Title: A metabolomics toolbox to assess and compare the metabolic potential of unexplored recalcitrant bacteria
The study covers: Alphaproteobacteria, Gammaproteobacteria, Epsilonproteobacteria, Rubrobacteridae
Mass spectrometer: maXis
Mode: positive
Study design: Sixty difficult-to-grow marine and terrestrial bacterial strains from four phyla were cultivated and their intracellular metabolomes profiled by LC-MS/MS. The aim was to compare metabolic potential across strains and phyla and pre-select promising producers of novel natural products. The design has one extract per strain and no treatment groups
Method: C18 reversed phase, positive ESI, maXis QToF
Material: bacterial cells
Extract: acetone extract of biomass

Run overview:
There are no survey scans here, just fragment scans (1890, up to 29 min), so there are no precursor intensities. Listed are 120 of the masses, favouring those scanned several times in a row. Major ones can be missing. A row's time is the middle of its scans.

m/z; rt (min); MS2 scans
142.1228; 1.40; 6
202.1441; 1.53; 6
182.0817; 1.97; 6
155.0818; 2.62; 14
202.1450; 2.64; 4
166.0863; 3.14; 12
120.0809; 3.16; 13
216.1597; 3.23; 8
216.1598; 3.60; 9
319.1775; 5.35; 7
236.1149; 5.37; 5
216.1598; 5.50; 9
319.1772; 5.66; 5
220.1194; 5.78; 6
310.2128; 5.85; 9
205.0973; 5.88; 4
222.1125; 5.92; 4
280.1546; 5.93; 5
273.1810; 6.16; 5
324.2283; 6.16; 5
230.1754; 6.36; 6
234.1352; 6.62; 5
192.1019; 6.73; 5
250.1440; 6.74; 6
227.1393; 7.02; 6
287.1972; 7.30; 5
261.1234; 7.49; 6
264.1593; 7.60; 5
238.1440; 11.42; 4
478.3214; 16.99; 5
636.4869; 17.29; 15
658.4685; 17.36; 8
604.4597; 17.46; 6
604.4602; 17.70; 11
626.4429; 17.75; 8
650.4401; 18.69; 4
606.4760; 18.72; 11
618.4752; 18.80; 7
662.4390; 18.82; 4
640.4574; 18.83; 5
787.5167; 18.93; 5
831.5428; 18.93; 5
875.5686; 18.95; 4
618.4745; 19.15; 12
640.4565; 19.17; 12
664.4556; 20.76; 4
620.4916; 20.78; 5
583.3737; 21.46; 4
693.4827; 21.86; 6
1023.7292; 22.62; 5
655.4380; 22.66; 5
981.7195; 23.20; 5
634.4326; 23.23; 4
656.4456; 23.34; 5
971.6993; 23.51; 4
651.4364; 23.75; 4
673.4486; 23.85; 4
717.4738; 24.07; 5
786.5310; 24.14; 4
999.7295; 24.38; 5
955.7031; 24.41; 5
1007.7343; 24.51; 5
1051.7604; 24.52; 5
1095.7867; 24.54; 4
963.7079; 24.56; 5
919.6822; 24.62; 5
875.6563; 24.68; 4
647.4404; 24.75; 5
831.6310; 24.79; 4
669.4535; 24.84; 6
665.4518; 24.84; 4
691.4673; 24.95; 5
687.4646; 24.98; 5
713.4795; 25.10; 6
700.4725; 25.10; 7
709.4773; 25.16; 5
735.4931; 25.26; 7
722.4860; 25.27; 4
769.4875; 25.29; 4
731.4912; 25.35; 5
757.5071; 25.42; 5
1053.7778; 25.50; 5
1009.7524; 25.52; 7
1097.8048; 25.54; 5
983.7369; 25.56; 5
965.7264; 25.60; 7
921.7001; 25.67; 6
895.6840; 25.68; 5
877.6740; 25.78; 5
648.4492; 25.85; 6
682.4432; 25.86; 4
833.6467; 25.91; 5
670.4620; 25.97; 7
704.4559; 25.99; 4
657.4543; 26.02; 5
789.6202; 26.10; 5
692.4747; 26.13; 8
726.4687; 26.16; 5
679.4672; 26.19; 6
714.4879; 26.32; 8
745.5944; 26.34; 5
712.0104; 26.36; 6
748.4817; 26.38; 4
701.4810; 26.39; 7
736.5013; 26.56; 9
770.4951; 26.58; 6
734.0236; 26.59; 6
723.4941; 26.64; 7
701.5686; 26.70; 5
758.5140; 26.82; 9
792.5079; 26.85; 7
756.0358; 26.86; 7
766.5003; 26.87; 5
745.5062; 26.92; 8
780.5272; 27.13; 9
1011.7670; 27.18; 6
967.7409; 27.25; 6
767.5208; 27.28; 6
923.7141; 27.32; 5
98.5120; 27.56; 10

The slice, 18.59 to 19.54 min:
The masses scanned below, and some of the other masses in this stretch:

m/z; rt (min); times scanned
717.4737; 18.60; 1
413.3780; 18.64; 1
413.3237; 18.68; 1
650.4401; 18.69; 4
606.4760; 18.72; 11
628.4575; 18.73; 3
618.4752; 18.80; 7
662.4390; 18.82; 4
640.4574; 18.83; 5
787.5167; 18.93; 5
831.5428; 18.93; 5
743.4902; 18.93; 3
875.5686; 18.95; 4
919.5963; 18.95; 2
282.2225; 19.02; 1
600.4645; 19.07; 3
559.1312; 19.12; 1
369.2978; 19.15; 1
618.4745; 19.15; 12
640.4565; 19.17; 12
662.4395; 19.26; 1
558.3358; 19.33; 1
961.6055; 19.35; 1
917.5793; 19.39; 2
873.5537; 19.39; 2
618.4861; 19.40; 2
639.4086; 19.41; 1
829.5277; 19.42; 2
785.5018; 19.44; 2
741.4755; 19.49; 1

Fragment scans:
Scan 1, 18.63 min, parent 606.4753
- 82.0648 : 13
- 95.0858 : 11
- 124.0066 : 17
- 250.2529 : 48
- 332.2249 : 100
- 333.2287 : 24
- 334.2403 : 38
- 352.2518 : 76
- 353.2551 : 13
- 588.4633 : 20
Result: Ion C33H68NO6S+, likely [M+H]+ of C33H67NO6S; structure open. Likely class: Fatty Acyls.
Peak formulas, by exact mass:
- 82.0648 C5H8N+
- 95.0858 C7H11+
- 124.0066 C2H6NO3S+
- 250.2529 C17H32N+
- 332.2249 C17H34NO3S+
- 334.2403 C17H36NO3S+
- 352.2518 C17H38NO4S+
- 588.4633 C33H66NO5S+ (loss of H2O)

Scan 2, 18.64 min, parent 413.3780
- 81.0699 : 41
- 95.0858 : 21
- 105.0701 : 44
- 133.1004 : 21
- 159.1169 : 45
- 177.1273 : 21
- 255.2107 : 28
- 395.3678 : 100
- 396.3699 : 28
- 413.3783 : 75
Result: The ion is C29H49O+. Likely class: Steroids and steroid derivatives.
Peak formulas, by exact mass:
- 81.0699 C6H9+
- 95.0858 C7H11+
- 105.0701 C8H9+
- 133.1004 C10H13+
- 159.1169 C12H15+
- 177.1273 C12H17O+
- 255.2107 C19H27+
- 395.3678 C29H47+ (loss of H2O)
- 413.3783 precursor

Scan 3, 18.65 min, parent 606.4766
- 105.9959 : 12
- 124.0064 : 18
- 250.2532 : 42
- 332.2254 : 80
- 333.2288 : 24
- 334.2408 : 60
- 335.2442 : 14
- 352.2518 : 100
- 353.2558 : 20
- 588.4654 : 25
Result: Ion C33H68NO6S+, likely [M+H]+ of C33H67NO6S; structure open. Likely class: Fatty Acyls.
Peak formulas, by exact mass:
- 105.9959 C2H4NO2S+
- 124.0064 C2H6NO3S+
- 250.2532 C17H32N+
- 332.2254 C17H34NO3S+
- 334.2408 C17H36NO3S+
- 352.2518 C17H38NO4S+
- 588.4654 C33H66NO5S+ (loss of H2O)

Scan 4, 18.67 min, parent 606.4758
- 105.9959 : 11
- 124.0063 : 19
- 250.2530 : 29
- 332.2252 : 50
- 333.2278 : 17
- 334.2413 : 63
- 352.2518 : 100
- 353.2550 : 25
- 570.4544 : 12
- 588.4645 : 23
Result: Ion C33H68NO6S+, likely [M+H]+ of C33H67NO6S; structure open.
Peak formulas, by exact mass:
- 105.9959 C2H4NO2S+
- 124.0063 C2H6NO3S+
- 250.2530 C17H32N+
- 332.2252 C17H34NO3S+
- 334.2413 C17H36NO3S+
- 352.2518 C17H38NO4S+
- 570.4544 C33H64NO4S+ (loss of 2 H2O)
- 588.4645 C33H66NO5S+ (loss of H2O)

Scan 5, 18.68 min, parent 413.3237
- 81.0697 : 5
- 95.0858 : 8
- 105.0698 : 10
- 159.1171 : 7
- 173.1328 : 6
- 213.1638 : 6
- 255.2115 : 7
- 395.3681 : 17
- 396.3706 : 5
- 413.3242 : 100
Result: Fragments with one fitting formula: 173.1328 C13H17+, 159.1171 C12H15+, 105.0698 C8H9+, 95.0858 C7H11+, 81.0697 C6H9+.

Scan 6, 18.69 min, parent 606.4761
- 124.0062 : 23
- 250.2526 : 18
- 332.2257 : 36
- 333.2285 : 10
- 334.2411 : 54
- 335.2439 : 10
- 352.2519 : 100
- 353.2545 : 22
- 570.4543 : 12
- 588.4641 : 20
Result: Ion C33H68NO6S+, likely [M+H]+ of C33H67NO6S; structure open. Likely class: Fatty Acyls.
Peak formulas, by exact mass:
- 124.0062 C2H6NO3S+
- 250.2526 C17H32N+
- 332.2257 C17H34NO3S+
- 334.2411 C17H36NO3S+
- 352.2519 C17H38NO4S+
- 570.4543 C33H64NO4S+ (loss of 2 H2O)
- 588.4641 C33H66NO5S+ (loss of H2O)

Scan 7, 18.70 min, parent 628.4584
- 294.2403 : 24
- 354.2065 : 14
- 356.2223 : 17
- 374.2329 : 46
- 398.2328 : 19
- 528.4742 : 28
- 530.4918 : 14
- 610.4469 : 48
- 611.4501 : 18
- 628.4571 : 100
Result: Elutes with scan 1, and the two masses fit one molecule, C33H67NO6S, as [M+H]+ there and [M+Na]+ here. The ion is then C33H67NNaO6S+.
Peak formulas, by exact mass:
- 294.2403 C16H33NNaO2+
- 354.2065 C17H33NNaO3S+
- 356.2223 C17H35NNaO3S+
- 374.2329 C17H37NNaO4S+
- 398.2328 C19H37NNaO4S+
- 530.4918 C33H65NNaO2+ (loss of H2O4S)
- 610.4469 C33H65NNaO5S+ (loss of H2O)
- 628.4571 precursor

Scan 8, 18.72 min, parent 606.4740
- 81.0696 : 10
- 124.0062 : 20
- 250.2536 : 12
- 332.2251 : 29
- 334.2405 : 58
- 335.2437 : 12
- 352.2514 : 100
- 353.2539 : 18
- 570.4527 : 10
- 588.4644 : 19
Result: Ion C33H68NO6S+, likely [M+H]+ of C33H67NO6S; structure open.
Peak formulas, by exact mass:
- 81.0696 C6H9+
- 124.0062 C2H6NO3S+
- 250.2536 C17H32N+
- 332.2251 C17H34NO3S+
- 334.2405 C17H36NO3S+
- 352.2514 C17H38NO4S+
- 570.4527 C33H64NO4S+ (loss of 2 H2O)
- 588.4644 C33H66NO5S+ (loss of H2O)

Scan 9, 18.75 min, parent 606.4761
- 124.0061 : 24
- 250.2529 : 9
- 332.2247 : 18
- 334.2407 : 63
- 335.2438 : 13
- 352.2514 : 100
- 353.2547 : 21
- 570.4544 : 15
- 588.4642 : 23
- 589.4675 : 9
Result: Ion C33H68NO6S+, likely [M+H]+ of C33H67NO6S; structure open. Likely class: Fatty Acyls.
Peak formulas, by exact mass:
- 124.0061 C2H6NO3S+
- 250.2529 C17H32N+
- 332.2247 C17H34NO3S+
- 334.2407 C17H36NO3S+
- 352.2514 C17H38NO4S+
- 570.4544 C33H64NO4S+ (loss of 2 H2O)
- 588.4642 C33H66NO5S+ (loss of H2O)

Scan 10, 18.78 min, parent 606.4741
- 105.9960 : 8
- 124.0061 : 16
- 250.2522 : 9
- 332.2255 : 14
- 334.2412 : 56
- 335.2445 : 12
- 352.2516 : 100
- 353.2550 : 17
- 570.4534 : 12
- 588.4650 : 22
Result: Ion C33H68NO6S+, likely [M+H]+ of C33H67NO6S; structure open. Likely class: Fatty Acyls.
Peak formulas, by exact mass:
- 105.9960 C2H4NO2S+
- 124.0061 C2H6NO3S+
- 250.2522 C17H32N+
- 332.2255 C17H34NO3S+
- 334.2412 C17H36NO3S+
- 352.2516 C17H38NO4S+
- 570.4534 C33H64NO4S+ (loss of 2 H2O)
- 588.4650 C33H66NO5S+ (loss of H2O)

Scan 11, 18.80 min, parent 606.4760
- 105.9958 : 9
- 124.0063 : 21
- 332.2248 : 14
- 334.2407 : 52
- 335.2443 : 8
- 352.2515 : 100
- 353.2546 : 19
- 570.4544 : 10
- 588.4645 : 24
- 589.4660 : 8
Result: Ion C33H68NO6S+, likely [M+H]+ of C33H67NO6S; structure open. Likely class: Fatty Acyls.
Peak formulas, by exact mass:
- 105.9958 C2H4NO2S+
- 124.0063 C2H6NO3S+
- 332.2248 C17H34NO3S+
- 334.2407 C17H36NO3S+
- 352.2515 C17H38NO4S+
- 570.4544 C33H64NO4S+ (loss of 2 H2O)
- 588.4645 C33H66NO5S+ (loss of H2O)

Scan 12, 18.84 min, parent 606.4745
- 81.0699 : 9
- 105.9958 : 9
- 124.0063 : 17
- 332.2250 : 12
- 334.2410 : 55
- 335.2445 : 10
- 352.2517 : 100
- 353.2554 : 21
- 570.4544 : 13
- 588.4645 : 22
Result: Ion C33H68NO6S+, likely [M+H]+ of C33H67NO6S; structure open. Likely class: Fatty Acyls.
Peak formulas, by exact mass:
- 81.0699 C6H9+
- 105.9958 C2H4NO2S+
- 124.0063 C2H6NO3S+
- 332.2250 C17H34NO3S+
- 334.2410 C17H36NO3S+
- 352.2517 C17H38NO4S+
- 570.4544 C33H64NO4S+ (loss of 2 H2O)
- 588.4645 C33H66NO5S+ (loss of H2O)

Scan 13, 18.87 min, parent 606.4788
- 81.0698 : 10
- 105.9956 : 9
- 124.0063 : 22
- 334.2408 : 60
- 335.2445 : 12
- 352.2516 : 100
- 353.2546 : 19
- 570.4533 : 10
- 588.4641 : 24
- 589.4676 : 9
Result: Ion C33H68NO6S+, likely [M+H]+ of C33H67NO6S; structure open. Likely class: Fatty Acyls.
Peak formulas, by exact mass:
- 81.0698 C6H9+
- 105.9956 C2H4NO2S+
- 124.0063 C2H6NO3S+
- 334.2408 C17H36NO3S+
- 352.2516 C17H38NO4S+
- 570.4533 C33H64NO4S+ (loss of 2 H2O)
- 588.4641 C33H66NO5S+ (loss of H2O)

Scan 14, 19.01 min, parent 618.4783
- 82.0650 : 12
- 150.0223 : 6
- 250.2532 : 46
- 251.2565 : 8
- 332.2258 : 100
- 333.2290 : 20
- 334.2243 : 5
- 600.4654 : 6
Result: Tentatively Flavocristamide A, CC(C)CCCCCCCCCC=CC(O)C(CS(=O)(=O)O)NC(=O)CC(O)CCCCCCCCCCCC(C)C or a related isomer (C34H67NO6S, [M+H]+). Likely class: Fatty Acyls.
Peak formulas, by exact mass:
- 82.0650 C5H8N+
- 150.0223 C4H8NO3S+
- 250.2532 C17H32N+
- 332.2258 C17H34NO3S+
- 600.4654 C34H66NO5S+ (loss of H2O)

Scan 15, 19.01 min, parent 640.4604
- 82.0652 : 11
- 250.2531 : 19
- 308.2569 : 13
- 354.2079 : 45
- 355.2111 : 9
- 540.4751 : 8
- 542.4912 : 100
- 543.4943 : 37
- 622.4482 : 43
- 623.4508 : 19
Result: Comes out with scan 14, and together they fit one molecule, C34H67NO6S, as [M+H]+ there and [M+Na]+ here. Likely Flavocristamide A, CC(C)CCCCCCCCCC=CC(O)C(CS(=O)(=O)O)NC(=O)CC(O)CCCCCCCCCCCC(C)C or a close isomer (C34H67NO6S, [M+Na]+). Likely class: Fatty Acyls.
Peak formulas, by exact mass:
- 82.0652 C5H8N+
- 250.2531 C17H32N+
- 354.2079 C17H33NNaO3S+
- 542.4912 C34H65NNaO2+ (loss of H2O4S)
- 622.4482 C34H65NNaO5S+ (loss of H2O)

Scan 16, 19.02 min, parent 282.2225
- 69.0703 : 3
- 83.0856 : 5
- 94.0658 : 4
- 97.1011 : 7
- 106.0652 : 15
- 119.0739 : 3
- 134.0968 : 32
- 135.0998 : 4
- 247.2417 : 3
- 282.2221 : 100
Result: Ion C20H28N+, likely [M+H]+ of C20H27N; structure open.
Peak formulas, by exact mass:
- 69.0703 C5H9+
- 83.0856 C6H11+
- 94.0658 C6H8N+
- 97.1011 C7H13+
- 106.0652 C7H8N+
- 134.0968 C9H12N+
- 282.2221 precursor

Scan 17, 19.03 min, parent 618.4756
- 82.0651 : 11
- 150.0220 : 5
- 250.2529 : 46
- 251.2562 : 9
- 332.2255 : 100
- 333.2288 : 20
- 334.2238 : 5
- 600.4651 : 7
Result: Appears at about the same time as scan 15, and the two masses fit one molecule, C34H67NO6S, as [M+Na]+ there and [M+H]+ here. Tentatively Flavocristamide A, CC(C)CCCCCCCCCC=CC(O)C(CS(=O)(=O)O)NC(=O)CC(O)CCCCCCCCCCCC(C)C or a related isomer (C34H67NO6S, [M+H]+). Likely class: Fatty Acyls.
Peak formulas, by exact mass:
- 82.0651 C5H8N+
- 150.0220 C4H8NO3S+
- 250.2529 C17H32N+
- 332.2255 C17H34NO3S+
- 334.2238 C16H32NO6+
- 600.4651 C34H66NO5S+ (loss of H2O)

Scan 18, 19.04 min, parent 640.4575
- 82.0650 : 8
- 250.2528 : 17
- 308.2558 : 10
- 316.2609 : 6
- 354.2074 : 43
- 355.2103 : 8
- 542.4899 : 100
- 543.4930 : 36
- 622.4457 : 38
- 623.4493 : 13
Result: Elutes with scan 14, and the two masses fit one molecule, C34H67NO6S, as [M+H]+ there and [M+Na]+ here. Likely Flavocristamide A, CC(C)CCCCCCCCCC=CC(O)C(CS(=O)(=O)O)NC(=O)CC(O)CCCCCCCCCCCC(C)C or a close isomer (C34H67NO6S, [M+Na]+). Likely class: Fatty Acyls.
Peak formulas, by exact mass:
- 82.0650 C5H8N+
- 250.2528 C17H32N+
- 308.2558 C17H35NNaO2+
- 316.2609 C19H35NNaO+
- 354.2074 C17H33NNaO3S+
- 542.4899 C34H65NNaO2+ (loss of H2O4S)
- 622.4457 C34H65NNaO5S+ (loss of H2O)

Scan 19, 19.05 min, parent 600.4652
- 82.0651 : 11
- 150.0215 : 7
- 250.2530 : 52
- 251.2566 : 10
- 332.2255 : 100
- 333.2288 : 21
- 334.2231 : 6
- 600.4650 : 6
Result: Appears at about the same time as scan 14, and the two masses fit one molecule, C34H67NO6S, as [M+H]+ there and [M+H-H2O]+ here. So this ion is probably C34H66NO5S+.
Peak formulas, by exact mass:
- 82.0651 C5H8N+
- 150.0215 C4H8NO3S+
- 250.2530 C17H32N+
- 332.2255 C17H34NO3S+
- 600.4650 precursor
Structure candidates, most likely first:
- Flavocristamide A, CC(C)CCCCCCCCCC=CC(O)C(CS(=O)(=O)O)NC(=O)CC(O)CCCCCCCCCCCC(C)C as [M+H-H2O]+, p=19%
- CCCCCCCC=CCCCCCCCC(=O)NC(CS(=O)(=O)O)C(O)C=CCCCCCCCCCCCC as [M+H]+, p=5%
- something else, p=76%

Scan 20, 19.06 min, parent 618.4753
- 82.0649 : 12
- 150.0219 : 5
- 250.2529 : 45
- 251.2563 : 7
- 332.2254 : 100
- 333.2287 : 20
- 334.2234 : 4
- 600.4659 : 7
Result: Comes out with scan 15, and the two masses fit one molecule, C34H67NO6S, as [M+Na]+ there and [M+H]+ here. Tentatively Flavocristamide A, CC(C)CCCCCCCCCC=CC(O)C(CS(=O)(=O)O)NC(=O)CC(O)CCCCCCCCCCCC(C)C or a related isomer (C34H67NO6S, [M+H]+). Likely class: Fatty Acyls.
Peak formulas, by exact mass:
- 82.0649 C5H8N+
- 150.0219 C4H8NO3S+
- 250.2529 C17H32N+
- 332.2254 C17H34NO3S+
- 334.2234 C16H32NO6+
- 600.4659 C34H66NO5S+ (loss of H2O)

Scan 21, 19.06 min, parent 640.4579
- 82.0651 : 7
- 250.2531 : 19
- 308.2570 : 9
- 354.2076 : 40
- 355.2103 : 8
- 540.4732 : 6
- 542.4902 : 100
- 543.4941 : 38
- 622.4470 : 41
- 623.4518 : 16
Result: Comes out with scan 14, and together they fit one molecule, C34H67NO6S, as [M+H]+ there and [M+Na]+ here. Likely Flavocristamide A, CC(C)CCCCCCCCCC=CC(O)C(CS(=O)(=O)O)NC(=O)CC(O)CCCCCCCCCCCC(C)C or a close isomer (C34H67NO6S, [M+Na]+). Likely class: Fatty Acyls.
Peak formulas, by exact mass:
- 82.0651 C5H8N+
- 250.2531 C17H32N+
- 354.2076 C17H33NNaO3S+
- 542.4902 C34H65NNaO2+ (loss of H2O4S)
- 622.4470 C34H65NNaO5S+ (loss of H2O)

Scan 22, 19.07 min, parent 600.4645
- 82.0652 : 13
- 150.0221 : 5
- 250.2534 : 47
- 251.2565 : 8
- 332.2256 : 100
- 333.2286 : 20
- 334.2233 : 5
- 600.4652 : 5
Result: Comes out with scan 14, and the two masses fit one molecule, C34H67NO6S, as [M+H]+ there and [M+H-H2O]+ here. That would make the ion C34H66NO5S+.
Peak formulas, by exact mass:
- 82.0652 C5H8N+
- 150.0221 C4H8NO3S+
- 250.2534 C17H32N+
- 332.2256 C17H34NO3S+
- 600.4652 precursor
Structure candidates, most likely first:
- Flavocristamide A, CC(C)CCCCCCCCCC=CC(O)C(CS(=O)(=O)O)NC(=O)CC(O)CCCCCCCCCCCC(C)C as [M+H-H2O]+, p=19%
- CCCCCCCC=CCCCCCCCC(=O)NC(CS(=O)(=O)O)C(O)C=CCCCCCCCCCCCC as [M+H]+, p=5%
- something else, p=76%

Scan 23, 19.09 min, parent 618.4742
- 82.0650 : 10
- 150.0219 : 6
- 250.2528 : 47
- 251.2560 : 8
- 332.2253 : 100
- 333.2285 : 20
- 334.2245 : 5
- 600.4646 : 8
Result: Appears at about the same time as scan 15, and together they fit one molecule, C34H67NO6S, as [M+Na]+ there and [M+H]+ here. Tentatively Flavocristamide A, CC(C)CCCCCCCCCC=CC(O)C(CS(=O)(=O)O)NC(=O)CC(O)CCCCCCCCCCCC(C)C or a related isomer (C34H67NO6S, [M+H]+).
Peak formulas, by exact mass:
- 82.0650 C5H8N+
- 150.0219 C4H8NO3S+
- 250.2528 C17H32N+
- 332.2253 C17H34NO3S+
- 600.4646 C34H66NO5S+ (loss of H2O)

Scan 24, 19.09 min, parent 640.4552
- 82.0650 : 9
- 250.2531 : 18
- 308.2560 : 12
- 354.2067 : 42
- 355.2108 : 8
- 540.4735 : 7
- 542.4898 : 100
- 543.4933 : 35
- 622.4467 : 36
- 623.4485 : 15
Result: Elutes with scan 14, and together they fit one molecule, C34H67NO6S, as [M+H]+ there and [M+Na]+ here. Likely Flavocristamide A, CC(C)CCCCCCCCCC=CC(O)C(CS(=O)(=O)O)NC(=O)CC(O)CCCCCCCCCCCC(C)C or a close isomer (C34H67NO6S, [M+Na]+). Likely class: Fatty Acyls.
Peak formulas, by exact mass:
- 82.0650 C5H8N+
- 250.2531 C17H32N+
- 308.2560 C17H35NNaO2+
- 354.2067 C17H33NNaO3S+
- 542.4898 C34H65NNaO2+ (loss of H2O4S)
- 622.4467 C34H65NNaO5S+ (loss of H2O)

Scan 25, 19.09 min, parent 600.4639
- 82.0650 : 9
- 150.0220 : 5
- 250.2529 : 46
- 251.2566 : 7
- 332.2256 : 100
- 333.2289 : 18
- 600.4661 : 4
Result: Comes out with scan 14, and the two masses fit one molecule, C34H67NO6S, as [M+H]+ there and [M+H-H2O]+ here. So this ion is probably C34H66NO5S+.
Peak formulas, by exact mass:
- 82.0650 C5H8N+
- 150.0220 C4H8NO3S+
- 250.2529 C17H32N+
- 332.2256 C17H34NO3S+
- 600.4661 precursor
Structure candidates, most likely first:
- Flavocristamide A, CC(C)CCCCCCCCCC=CC(O)C(CS(=O)(=O)O)NC(=O)CC(O)CCCCCCCCCCCC(C)C as [M+H-H2O]+, p=19%
- CCCCCCCC=CCCCCCCCC(=O)NC(CS(=O)(=O)O)C(O)C=CCCCCCCCCCCCC as [M+H]+, p=5%
- something else, p=76%

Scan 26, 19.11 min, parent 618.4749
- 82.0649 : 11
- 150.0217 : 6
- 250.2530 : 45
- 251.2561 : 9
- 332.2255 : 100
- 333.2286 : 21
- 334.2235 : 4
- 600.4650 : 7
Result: Comes out with scan 15, and together they fit one molecule, C34H67NO6S, as [M+Na]+ there and [M+H]+ here. Tentatively Flavocristamide A, CC(C)CCCCCCCCCC=CC(O)C(CS(=O)(=O)O)NC(=O)CC(O)CCCCCCCCCCCC(C)C or a related isomer (C34H67NO6S, [M+H]+). Likely class: Fatty Acyls.
Peak formulas, by exact mass:
- 82.0649 C5H8N+
- 150.0217 C4H8NO3S+
- 250.2530 C17H32N+
- 332.2255 C17H34NO3S+
- 334.2235 C16H32NO6+
- 600.4650 C34H66NO5S+ (loss of H2O)

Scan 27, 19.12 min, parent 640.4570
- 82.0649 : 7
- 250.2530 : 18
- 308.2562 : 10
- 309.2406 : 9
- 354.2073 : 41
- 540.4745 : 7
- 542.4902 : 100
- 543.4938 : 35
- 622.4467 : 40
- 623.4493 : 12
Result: Appears at about the same time as scan 14, and the two masses fit one molecule, C34H67NO6S, as [M+H]+ there and [M+Na]+ here. Likely Flavocristamide A, CC(C)CCCCCCCCCC=CC(O)C(CS(=O)(=O)O)NC(=O)CC(O)CCCCCCCCCCCC(C)C or a close isomer (C34H67NO6S, [M+Na]+). Likely class: Fatty Acyls.
Peak formulas, by exact mass:
- 82.0649 C5H8N+
- 250.2530 C17H32N+
- 308.2562 C17H35NNaO2+
- 309.2406 C17H34NaO3+
- 354.2073 C17H33NNaO3S+
- 542.4902 C34H65NNaO2+ (loss of H2O4S)
- 622.4467 C34H65NNaO5S+ (loss of H2O)

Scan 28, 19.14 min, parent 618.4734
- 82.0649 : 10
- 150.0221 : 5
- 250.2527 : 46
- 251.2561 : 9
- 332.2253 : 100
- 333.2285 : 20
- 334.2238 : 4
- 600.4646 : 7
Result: Comes out with scan 15, and the two masses fit one molecule, C34H67NO6S, as [M+Na]+ there and [M+H]+ here. Tentatively Flavocristamide A, CC(C)CCCCCCCCCC=CC(O)C(CS(=O)(=O)O)NC(=O)CC(O)CCCCCCCCCCCC(C)C or a related isomer (C34H67NO6S, [M+H]+). Likely class: Fatty Acyls.
Peak formulas, by exact mass:
- 82.0649 C5H8N+
- 150.0221 C4H8NO3S+
- 250.2527 C17H32N+
- 332.2253 C17H34NO3S+
- 334.2238 C16H32NO6+
- 600.4646 C34H66NO5S+ (loss of H2O)

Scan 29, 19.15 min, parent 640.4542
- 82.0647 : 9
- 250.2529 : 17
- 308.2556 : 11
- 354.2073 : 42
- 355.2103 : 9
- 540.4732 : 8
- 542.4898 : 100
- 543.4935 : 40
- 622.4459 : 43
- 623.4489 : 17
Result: Elutes with scan 14, and together they fit one molecule, C34H67NO6S, as [M+H]+ there and [M+Na]+ here. Likely Flavocristamide A, CC(C)CCCCCCCCCC=CC(O)C(CS(=O)(=O)O)NC(=O)CC(O)CCCCCCCCCCCC(C)C or a close isomer (C34H67NO6S, [M+Na]+). Likely class: Fatty Acyls.
Peak formulas, by exact mass:
- 82.0647 C5H8N+
- 250.2529 C17H32N+
- 308.2556 C17H35NNaO2+
- 354.2073 C17H33NNaO3S+
- 542.4898 C34H65NNaO2+ (loss of H2O4S)
- 622.4459 C34H65NNaO5S+ (loss of H2O)

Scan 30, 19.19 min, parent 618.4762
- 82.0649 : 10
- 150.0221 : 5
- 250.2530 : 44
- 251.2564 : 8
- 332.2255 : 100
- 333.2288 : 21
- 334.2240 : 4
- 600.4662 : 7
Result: Appears at about the same time as scan 15, and the two masses fit one molecule, C34H67NO6S, as [M+Na]+ there and [M+H]+ here. Tentatively Flavocristamide A, CC(C)CCCCCCCCCC=CC(O)C(CS(=O)(=O)O)NC(=O)CC(O)CCCCCCCCCCCC(C)C or a related isomer (C34H67NO6S, [M+H]+).
Peak formulas, by exact mass:
- 82.0649 C5H8N+
- 150.0221 C4H8NO3S+
- 250.2530 C17H32N+
- 332.2255 C17H34NO3S+
- 334.2240 C16H32NO6+
- 600.4662 C34H66NO5S+ (loss of H2O)

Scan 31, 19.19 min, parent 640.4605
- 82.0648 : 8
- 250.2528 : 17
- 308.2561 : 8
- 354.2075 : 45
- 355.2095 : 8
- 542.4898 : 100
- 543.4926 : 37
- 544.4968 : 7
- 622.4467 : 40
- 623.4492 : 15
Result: Appears at about the same time as scan 14, and together they fit one molecule, C34H67NO6S, as [M+H]+ there and [M+Na]+ here. Likely Flavocristamide A, CC(C)CCCCCCCCCC=CC(O)C(CS(=O)(=O)O)NC(=O)CC(O)CCCCCCCCCCCC(C)C or a close isomer (C34H67NO6S, [M+Na]+). Likely class: Fatty Acyls.
Peak formulas, by exact mass:
- 82.0648 C5H8N+
- 250.2528 C17H32N+
- 308.2561 C17H35NNaO2+
- 354.2075 C17H33NNaO3S+
- 542.4898 C34H65NNaO2+ (loss of H2O4S)
- 622.4467 C34H65NNaO5S+ (loss of H2O)

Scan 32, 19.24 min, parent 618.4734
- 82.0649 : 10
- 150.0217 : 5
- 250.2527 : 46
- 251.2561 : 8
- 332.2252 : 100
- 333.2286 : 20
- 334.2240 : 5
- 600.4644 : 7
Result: This mass peaks at the same time as that of scan 15, and together they fit one molecule, C34H67NO6S, as [M+Na]+ there and [M+H]+ here. Tentatively Flavocristamide A, CC(C)CCCCCCCCCC=CC(O)C(CS(=O)(=O)O)NC(=O)CC(O)CCCCCCCCCCCC(C)C or a related isomer (C34H67NO6S, [M+H]+).
Peak formulas, by exact mass:
- 82.0649 C5H8N+
- 150.0217 C4H8NO3S+
- 250.2527 C17H32N+
- 332.2252 C17H34NO3S+
- 334.2240 C16H32NO6+
- 600.4644 C34H66NO5S+ (loss of H2O)

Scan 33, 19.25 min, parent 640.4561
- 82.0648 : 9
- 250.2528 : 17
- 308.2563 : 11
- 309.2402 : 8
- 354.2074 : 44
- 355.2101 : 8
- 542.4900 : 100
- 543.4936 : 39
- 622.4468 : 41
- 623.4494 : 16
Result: This mass peaks at the same time as that of scan 14, and the two masses fit one molecule, C34H67NO6S, as [M+H]+ there and [M+Na]+ here. Likely Flavocristamide A, CC(C)CCCCCCCCCC=CC(O)C(CS(=O)(=O)O)NC(=O)CC(O)CCCCCCCCCCCC(C)C or a close isomer (C34H67NO6S, [M+Na]+). Likely class: Fatty Acyls.
Peak formulas, by exact mass:
- 82.0648 C5H8N+
- 250.2528 C17H32N+
- 308.2563 C17H35NNaO2+
- 309.2402 C17H34NaO3+
- 354.2074 C17H33NNaO3S+
- 542.4900 C34H65NNaO2+ (loss of H2O4S)
- 622.4468 C34H65NNaO5S+ (loss of H2O)

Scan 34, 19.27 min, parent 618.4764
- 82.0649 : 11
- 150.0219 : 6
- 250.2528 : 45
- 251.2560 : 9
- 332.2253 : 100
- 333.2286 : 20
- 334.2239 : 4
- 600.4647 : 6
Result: This mass peaks at the same time as that of scan 15, and the two masses fit one molecule, C34H67NO6S, as [M+Na]+ there and [M+H]+ here. Tentatively Flavocristamide A, CC(C)CCCCCCCCCC=CC(O)C(CS(=O)(=O)O)NC(=O)CC(O)CCCCCCCCCCCC(C)C or a related isomer (C34H67NO6S, [M+H]+). Likely class: Fatty Acyls.
Peak formulas, by exact mass:
- 82.0649 C5H8N+
- 150.0219 C4H8NO3S+
- 250.2528 C17H32N+
- 332.2253 C17H34NO3S+
- 334.2239 C16H32NO6+
- 600.4647 C34H66NO5S+ (loss of H2O)

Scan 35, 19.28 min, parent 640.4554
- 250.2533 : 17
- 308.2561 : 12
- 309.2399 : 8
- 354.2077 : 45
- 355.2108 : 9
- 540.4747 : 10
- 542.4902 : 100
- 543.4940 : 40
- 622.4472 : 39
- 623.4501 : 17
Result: This mass peaks at the same time as that of scan 14, and together they fit one molecule, C34H67NO6S, as [M+H]+ there and [M+Na]+ here. Likely Flavocristamide A, CC(C)CCCCCCCCCC=CC(O)C(CS(=O)(=O)O)NC(=O)CC(O)CCCCCCCCCCCC(C)C or a close isomer (C34H67NO6S, [M+Na]+). Likely class: Fatty Acyls.
Peak formulas, by exact mass:
- 250.2533 C17H32N+
- 308.2561 C17H35NNaO2+
- 309.2399 C17H34NaO3+
- 354.2077 C17H33NNaO3S+
- 542.4902 C34H65NNaO2+ (loss of H2O4S)
- 622.4472 C34H65NNaO5S+ (loss of H2O)

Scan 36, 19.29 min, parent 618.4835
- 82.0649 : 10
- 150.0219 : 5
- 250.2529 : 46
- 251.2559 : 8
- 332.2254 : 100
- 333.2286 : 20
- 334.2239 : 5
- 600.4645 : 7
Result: Likely the lipid CerP 34:1;O2 (C34H68NO6P, [M+H]+).
Peak formulas, by exact mass:
- 82.0649 C5H8N+
- 250.2529 C17H32N+

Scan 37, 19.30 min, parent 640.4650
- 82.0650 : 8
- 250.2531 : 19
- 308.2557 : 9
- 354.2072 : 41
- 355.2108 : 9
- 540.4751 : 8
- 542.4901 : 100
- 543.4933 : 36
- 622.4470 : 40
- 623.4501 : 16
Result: This mass peaks at the same time as that of scan 14, and together they fit one molecule, C34H67NO6S, as [M+H]+ there and [M+Na]+ here. Going by this scan only: Tentative composition C34H68NNaO6P+. This ion alone may not settle the call.

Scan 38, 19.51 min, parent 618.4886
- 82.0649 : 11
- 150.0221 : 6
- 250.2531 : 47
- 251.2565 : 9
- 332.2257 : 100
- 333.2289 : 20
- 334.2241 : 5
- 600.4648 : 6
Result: Likely the lipid CerP 34:1;O2 (C34H68NO6P, [M+H]+).
Peak formulas, by exact mass:
- 82.0649 C5H8N+
- 250.2531 C17H32N+

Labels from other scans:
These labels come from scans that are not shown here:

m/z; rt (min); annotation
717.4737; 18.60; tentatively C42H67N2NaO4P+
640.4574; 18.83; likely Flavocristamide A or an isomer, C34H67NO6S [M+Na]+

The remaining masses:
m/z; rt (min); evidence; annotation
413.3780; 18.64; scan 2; C29H49O+
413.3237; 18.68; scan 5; unknown
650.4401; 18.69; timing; probably [M+2Na-H]+ of the molecule that gives 606.4760 (C33H67NO6S)
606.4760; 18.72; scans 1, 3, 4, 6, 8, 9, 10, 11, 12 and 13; probably C33H67NO6S [M+H]+
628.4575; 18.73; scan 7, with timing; probably [M+Na]+ of the molecule that gives 606.4760 (C33H67NO6S)
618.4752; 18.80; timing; probably [M+H]+ of the molecule that gives 640.4574 (likely Flavocristamide A or an isomer)
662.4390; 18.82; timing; probably [M+2Na-H]+ of the molecule that gives 640.4574 (likely Flavocristamide A or an isomer)
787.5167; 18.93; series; likely a PEG-type polymer or detergent, one of a series with steps of C2H4O
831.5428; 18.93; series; likely a PEG-type polymer or detergent, one of a series with steps of C2H4O
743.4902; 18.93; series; likely a PEG-type polymer or detergent, one of a series with steps of C2H4O
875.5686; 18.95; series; likely a PEG-type polymer or detergent, one of a series with steps of C2H4O
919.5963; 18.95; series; likely a PEG-type polymer or detergent, one of a series with steps of C2H4O
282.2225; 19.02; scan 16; probably C20H27N [M+H]+
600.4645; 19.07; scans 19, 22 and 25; C34H66NO5S+
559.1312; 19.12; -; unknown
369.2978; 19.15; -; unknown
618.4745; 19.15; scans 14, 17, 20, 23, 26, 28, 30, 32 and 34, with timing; probably [M+H]+ of the molecule that gives 640.4565 (likely Flavocristamide A or an isomer)
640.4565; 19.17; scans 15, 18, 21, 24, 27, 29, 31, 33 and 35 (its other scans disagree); likely Flavocristamide A or an isomer, C34H67NO6S [M+Na]+
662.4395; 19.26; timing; probably [M+2Na-H]+ of the molecule that gives 640.4565 (likely Flavocristamide A or an isomer)
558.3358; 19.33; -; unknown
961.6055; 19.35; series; likely a PEG-type polymer or detergent, one of a series with steps of C2H4O
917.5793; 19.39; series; likely a PEG-type polymer or detergent, one of a series with steps of C2H4O
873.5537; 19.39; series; likely a PEG-type polymer or detergent, one of a series with steps of C2H4O
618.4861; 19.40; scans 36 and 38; likely CerP 34:1;O2, C34H68NO6P [M+H]+
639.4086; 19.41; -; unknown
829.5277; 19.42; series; likely a PEG-type polymer or detergent, one of a series with steps of C2H4O
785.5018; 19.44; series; likely a PEG-type polymer or detergent, one of a series with steps of C2H4O
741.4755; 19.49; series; likely a PEG-type polymer or detergent, one of a series with steps of C2H4O

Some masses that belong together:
- At 18.72 min, 3 masses probably come from one molecule, C33H67NO6S: 606.4760 [M+H]+, 628.4575 [M+Na]+ and 650.4401 [M+2Na-H]+.
- At 18.83 min, 3 masses probably come from one molecule, likely Flavocristamide A or an isomer (C34H67NO6S): 640.4574 [M+Na]+, 618.4752 [M+H]+ and 662.4390 [M+2Na-H]+.
- At 19.17 min, 3 masses probably come from one molecule, likely Flavocristamide A or an isomer (C34H67NO6S): 640.4565 [M+Na]+, 618.4745 [M+H]+ and 662.4395 [M+2Na-H]+.